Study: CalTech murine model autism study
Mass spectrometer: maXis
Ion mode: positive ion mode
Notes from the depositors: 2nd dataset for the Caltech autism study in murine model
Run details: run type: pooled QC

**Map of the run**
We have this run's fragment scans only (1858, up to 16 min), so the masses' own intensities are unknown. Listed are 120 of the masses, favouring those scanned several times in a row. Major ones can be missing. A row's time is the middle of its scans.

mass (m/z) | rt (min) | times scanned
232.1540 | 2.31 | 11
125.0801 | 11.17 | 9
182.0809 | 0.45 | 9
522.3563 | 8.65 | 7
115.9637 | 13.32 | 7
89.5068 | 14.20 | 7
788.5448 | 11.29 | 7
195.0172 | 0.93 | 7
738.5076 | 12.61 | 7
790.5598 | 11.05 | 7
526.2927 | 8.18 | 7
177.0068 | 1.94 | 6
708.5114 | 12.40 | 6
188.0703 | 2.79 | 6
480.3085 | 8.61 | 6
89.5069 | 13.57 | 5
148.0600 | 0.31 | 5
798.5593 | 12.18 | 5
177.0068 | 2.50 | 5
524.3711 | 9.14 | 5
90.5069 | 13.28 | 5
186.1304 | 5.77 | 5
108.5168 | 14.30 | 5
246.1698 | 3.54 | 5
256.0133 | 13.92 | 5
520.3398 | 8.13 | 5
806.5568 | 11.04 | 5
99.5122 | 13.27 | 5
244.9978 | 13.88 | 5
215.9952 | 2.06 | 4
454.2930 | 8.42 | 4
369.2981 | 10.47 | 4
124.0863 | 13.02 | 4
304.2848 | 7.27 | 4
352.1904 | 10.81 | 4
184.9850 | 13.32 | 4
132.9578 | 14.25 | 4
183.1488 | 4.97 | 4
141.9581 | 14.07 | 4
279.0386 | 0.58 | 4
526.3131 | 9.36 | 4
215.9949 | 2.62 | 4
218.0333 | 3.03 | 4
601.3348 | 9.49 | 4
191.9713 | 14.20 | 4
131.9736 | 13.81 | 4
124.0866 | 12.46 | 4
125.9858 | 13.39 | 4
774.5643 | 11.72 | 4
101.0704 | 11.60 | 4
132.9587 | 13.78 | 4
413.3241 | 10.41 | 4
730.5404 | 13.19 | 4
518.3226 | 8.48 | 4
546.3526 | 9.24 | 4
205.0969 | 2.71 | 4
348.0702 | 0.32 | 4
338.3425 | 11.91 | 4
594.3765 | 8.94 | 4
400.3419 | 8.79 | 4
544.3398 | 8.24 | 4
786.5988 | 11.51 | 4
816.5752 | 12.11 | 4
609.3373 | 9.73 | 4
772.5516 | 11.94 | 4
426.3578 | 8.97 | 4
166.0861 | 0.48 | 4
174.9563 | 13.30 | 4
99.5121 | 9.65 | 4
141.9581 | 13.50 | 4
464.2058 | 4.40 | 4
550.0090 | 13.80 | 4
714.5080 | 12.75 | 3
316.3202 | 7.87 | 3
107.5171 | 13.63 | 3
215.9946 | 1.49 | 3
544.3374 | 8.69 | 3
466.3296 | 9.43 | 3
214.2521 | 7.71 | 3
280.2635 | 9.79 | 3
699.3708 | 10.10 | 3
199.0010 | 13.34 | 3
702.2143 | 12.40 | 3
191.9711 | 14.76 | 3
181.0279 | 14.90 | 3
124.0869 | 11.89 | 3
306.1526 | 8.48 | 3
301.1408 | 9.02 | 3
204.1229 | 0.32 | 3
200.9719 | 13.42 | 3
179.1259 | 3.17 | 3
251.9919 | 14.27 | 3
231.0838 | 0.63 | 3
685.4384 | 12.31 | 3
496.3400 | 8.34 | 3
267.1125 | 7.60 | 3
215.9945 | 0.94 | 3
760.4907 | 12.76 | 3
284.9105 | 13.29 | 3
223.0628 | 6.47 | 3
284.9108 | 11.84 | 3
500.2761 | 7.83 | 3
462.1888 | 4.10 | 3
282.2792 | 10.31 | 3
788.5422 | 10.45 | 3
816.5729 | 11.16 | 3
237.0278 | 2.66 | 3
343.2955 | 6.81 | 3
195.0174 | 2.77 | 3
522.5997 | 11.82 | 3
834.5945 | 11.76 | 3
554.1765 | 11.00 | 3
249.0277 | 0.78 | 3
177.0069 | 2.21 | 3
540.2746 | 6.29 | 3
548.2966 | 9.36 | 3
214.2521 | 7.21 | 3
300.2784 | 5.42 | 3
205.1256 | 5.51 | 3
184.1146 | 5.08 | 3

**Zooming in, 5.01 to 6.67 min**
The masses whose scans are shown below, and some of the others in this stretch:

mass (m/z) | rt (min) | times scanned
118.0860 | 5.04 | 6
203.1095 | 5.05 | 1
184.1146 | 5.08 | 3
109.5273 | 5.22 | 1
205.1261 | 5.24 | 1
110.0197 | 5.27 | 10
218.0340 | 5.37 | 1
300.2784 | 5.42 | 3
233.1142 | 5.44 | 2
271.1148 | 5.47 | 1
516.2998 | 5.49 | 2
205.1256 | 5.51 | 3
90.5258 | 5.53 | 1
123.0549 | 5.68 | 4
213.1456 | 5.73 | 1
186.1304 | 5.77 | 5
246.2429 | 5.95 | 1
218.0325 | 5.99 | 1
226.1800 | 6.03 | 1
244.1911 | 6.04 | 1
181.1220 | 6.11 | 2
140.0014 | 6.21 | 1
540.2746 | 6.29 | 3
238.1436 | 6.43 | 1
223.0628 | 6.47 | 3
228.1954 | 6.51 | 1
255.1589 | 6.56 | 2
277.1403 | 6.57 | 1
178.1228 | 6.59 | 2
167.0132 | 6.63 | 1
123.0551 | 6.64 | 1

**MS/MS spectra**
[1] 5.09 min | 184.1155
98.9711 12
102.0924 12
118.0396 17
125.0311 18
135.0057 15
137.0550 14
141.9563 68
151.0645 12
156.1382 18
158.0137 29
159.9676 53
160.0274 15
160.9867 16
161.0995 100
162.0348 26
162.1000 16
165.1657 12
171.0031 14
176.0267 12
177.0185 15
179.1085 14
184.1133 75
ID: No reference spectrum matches. No formula scored well.

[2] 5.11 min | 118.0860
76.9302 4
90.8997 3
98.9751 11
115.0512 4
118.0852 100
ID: Composition C5H12NO2+; not identified further.

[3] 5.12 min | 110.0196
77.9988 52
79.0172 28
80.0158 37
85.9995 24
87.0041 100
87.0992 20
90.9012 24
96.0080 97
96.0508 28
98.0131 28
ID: Likely inorganic or metal-containing ion. This scan alone may not settle the call.

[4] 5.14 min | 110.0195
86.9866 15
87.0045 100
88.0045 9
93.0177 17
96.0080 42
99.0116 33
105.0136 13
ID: Likely inorganic or metal-containing ion.

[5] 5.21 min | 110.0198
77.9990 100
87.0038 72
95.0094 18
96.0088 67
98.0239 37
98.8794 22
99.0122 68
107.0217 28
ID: Likely inorganic or metal-containing ion. This scan alone may not settle the call.

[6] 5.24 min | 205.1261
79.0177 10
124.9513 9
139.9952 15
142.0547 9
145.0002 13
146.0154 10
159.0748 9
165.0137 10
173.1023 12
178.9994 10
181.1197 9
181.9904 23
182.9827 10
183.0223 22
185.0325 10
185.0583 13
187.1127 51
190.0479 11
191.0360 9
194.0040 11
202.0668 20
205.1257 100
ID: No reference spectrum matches. No formula scored well.

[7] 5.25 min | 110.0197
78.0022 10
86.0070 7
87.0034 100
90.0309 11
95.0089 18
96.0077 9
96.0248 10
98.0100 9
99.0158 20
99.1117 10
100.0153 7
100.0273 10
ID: Likely inorganic or metal-containing ion. This scan alone may not settle the call.

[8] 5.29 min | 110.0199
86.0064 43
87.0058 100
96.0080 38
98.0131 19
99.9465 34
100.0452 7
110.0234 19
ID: Likely inorganic or metal-containing ion. This scan alone may not settle the call.

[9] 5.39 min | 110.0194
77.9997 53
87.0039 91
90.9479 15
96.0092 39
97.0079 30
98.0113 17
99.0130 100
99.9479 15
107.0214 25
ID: Likely inorganic or metal-containing ion.

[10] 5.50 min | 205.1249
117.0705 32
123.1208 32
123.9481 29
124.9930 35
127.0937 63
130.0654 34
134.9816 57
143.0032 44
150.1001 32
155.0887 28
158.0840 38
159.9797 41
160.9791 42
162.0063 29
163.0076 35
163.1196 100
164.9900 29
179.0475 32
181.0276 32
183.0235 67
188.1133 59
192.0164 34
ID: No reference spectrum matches. No formula scored well.

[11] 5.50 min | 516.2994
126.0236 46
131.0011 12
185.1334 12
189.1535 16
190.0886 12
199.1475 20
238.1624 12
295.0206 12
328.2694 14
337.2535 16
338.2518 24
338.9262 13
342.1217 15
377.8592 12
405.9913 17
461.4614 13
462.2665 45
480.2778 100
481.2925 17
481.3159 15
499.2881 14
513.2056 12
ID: C26H46NO7S+; most likely C26H45NO7S as [M+H]+. No structure assigned.

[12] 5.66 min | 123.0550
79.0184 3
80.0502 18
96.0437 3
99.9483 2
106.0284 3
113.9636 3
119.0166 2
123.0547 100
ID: Likely Nicotinamide, NC(=O)c1cccnc1 (C6H6N2O, [M+H]+). Class: Pyridines and derivatives.
Assigned peaks: m/z 123.0547 C6H7N2O+ precursor; m/z 106.0284 C6H4NO+; m/z 96.0437 C5H6NO+; m/z 80.0502 C5H6N+; m/z 79.0184 C5H3O+
Candidates for C6H6N2O [M+H]+, with the chance of each: Nicotinamide, NC(=O)c1cccnc1: 88%; something else: 12%

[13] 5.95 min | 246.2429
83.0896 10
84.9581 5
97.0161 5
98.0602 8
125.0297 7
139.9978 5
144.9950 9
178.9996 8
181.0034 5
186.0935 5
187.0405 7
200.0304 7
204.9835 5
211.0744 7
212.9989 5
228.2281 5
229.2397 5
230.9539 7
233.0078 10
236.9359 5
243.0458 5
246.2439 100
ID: Best ion formula, uncertain: C14H32NO2+. This scan alone may not settle the call.

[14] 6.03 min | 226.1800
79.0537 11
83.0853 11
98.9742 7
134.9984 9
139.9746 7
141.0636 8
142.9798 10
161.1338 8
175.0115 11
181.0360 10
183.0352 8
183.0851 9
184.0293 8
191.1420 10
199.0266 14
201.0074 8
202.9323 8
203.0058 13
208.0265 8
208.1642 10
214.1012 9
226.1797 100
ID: Best ion formula, uncertain: C13H24NO2+.

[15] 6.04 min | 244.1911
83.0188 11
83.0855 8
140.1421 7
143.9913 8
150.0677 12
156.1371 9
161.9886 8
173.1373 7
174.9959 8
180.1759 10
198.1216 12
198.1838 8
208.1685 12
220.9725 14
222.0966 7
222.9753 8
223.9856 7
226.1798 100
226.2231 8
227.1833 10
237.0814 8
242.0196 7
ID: C13H26NO3+; most likely C13H25NO3 as [M+H]+. No structure assigned.
Assigned peaks: m/z 226.1798 C13H24NO2+; m/z 208.1685 C13H22NO+; m/z 198.1838 C12H24NO+; m/z 156.1371 C9H18NO+; m/z 140.1421 C9H18N+; m/z 83.0855 C6H11+

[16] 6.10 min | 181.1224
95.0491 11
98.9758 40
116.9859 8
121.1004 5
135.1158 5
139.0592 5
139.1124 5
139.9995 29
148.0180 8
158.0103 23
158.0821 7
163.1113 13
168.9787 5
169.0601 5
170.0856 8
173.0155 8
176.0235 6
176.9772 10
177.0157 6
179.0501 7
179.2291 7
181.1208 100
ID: Best ion formula, uncertain: C11H17O2+.

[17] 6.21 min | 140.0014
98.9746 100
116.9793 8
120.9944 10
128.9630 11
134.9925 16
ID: Likely inorganic or metal-containing ion.

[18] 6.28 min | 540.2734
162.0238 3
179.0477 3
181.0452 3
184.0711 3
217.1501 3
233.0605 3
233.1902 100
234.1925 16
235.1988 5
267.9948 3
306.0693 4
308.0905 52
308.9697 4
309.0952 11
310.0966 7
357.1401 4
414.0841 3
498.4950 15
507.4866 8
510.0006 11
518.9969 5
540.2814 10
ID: C26H42N3O7S+; most likely C26H41N3O7S as [M+H]+. No structure assigned. Class: Carboxylic acids and derivatives.
Assigned peaks: m/z 308.0905 C10H18N3O6S+; m/z 306.0693 C13H12N3O6+; m/z 233.1902 C16H25O+

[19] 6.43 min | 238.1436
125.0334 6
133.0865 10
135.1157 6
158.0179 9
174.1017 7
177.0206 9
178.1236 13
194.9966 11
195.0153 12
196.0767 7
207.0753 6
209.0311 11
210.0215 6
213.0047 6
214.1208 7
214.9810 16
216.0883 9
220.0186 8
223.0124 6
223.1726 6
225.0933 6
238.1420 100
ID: Best ion formula, uncertain: C13H20NO3+. This scan alone may not settle the call.

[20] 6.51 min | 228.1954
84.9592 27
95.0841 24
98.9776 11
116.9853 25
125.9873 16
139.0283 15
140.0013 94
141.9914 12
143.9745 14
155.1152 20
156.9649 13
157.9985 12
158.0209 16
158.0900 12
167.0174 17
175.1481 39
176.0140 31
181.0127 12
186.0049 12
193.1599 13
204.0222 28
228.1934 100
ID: Best ion formula, uncertain: C13H26NO2+. Some main peaks are unassigned, so the spectrum may be mixed.

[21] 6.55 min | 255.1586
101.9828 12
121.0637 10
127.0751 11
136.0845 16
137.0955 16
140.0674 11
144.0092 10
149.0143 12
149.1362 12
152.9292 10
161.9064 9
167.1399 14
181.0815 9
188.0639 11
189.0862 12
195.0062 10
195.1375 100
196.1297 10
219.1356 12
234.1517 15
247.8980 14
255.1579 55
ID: Best ion formula, uncertain: C14H23O4+.

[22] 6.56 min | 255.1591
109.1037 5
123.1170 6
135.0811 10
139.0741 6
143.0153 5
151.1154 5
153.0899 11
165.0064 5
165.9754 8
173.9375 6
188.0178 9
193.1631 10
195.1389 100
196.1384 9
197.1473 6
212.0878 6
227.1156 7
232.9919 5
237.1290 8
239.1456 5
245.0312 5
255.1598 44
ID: C14H23O4+; most likely C14H22O4 as [M+H]+. No structure assigned.
Assigned peaks: m/z 255.1598 C14H23O4+ precursor; m/z 195.1389 C12H19O2+; m/z 153.0899 C9H13O2+; m/z 139.0741 C8H11O2+; m/z 135.0811 C9H11O+; m/z 123.1170 C9H15+

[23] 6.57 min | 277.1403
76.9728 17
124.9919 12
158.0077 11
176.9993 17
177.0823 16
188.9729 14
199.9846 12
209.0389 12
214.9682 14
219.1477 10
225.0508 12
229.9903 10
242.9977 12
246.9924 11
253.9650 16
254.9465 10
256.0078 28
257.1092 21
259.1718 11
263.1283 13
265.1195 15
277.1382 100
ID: Elutes with scan 22, and the two masses fit one molecule, C14H22O4, as [M+H]+ there and [M+Na]+ here. That would make the ion C14H22NaO4+.

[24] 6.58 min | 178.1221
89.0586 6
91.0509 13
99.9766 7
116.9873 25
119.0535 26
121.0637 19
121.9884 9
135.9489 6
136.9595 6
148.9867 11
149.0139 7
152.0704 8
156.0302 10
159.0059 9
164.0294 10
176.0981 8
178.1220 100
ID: Best ion formula, uncertain: C11H16NO+. This scan alone may not settle the call.

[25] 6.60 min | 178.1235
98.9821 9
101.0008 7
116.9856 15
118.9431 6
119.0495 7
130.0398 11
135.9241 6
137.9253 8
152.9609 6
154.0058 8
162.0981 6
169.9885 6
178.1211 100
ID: Composition C11H16NO+; not identified further. This scan alone may not settle the call.

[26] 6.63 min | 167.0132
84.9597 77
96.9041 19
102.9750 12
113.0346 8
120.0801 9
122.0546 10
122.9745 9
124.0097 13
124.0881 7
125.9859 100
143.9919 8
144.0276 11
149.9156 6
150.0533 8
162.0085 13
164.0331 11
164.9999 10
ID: Likely manganese adduct ion: MnC6H10NO+.

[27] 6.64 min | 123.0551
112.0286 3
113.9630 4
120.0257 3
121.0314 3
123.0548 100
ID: C6H7N2O+; most likely C6H6N2O as [M+H]+. No structure assigned.

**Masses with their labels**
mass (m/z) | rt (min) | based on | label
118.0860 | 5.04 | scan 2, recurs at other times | probably C5H12NO2+ (perhaps background, or a peak's tail)
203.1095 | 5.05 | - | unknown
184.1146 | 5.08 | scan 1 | unknown
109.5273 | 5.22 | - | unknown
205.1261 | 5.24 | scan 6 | unknown
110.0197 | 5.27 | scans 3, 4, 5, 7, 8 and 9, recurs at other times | probably an inorganic or metal-containing ion (perhaps background, or a peak's tail)
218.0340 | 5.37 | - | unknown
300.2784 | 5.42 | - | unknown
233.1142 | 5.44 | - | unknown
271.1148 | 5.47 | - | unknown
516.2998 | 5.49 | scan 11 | probably C26H45NO7S [M+H]+
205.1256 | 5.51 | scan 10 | unknown
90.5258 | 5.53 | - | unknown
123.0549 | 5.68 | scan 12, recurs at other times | likely Nicotinamide, C6H6N2O [M+H]+ (perhaps background, or a peak's tail)
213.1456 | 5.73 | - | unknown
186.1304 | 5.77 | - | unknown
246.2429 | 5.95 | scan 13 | tentatively C14H32NO2+
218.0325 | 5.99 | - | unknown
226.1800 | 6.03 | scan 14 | tentatively C13H24NO2+
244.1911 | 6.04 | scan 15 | probably C13H25NO3 [M+H]+
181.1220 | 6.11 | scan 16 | tentatively C11H17O2+
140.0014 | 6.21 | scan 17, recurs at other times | probably an inorganic or metal-containing ion (perhaps background, or a peak's tail)
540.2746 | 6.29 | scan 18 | probably C26H41N3O7S [M+H]+
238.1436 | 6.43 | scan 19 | tentatively C13H20NO3+
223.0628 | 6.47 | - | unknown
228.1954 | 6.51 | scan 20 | tentatively C13H26NO2+ (the spectrum may be mixed)
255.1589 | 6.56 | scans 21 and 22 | probably C14H22O4 [M+H]+
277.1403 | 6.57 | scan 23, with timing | probably [M+Na]+ of the molecule that gives 255.1589 (C14H22O4)
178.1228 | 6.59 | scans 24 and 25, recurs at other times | tentatively C11H16NO+ (perhaps background, or a peak's tail)
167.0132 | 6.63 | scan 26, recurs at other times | probably a manganese adduct ion (perhaps background, or a peak's tail)
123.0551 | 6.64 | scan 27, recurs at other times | probably C6H6N2O [M+H]+ (perhaps background, or a peak's tail)

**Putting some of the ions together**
- At 6.56 min, 2 masses probably come from one molecule, C14H22O4: 255.1589 [M+H]+ and 277.1403 [M+Na]+.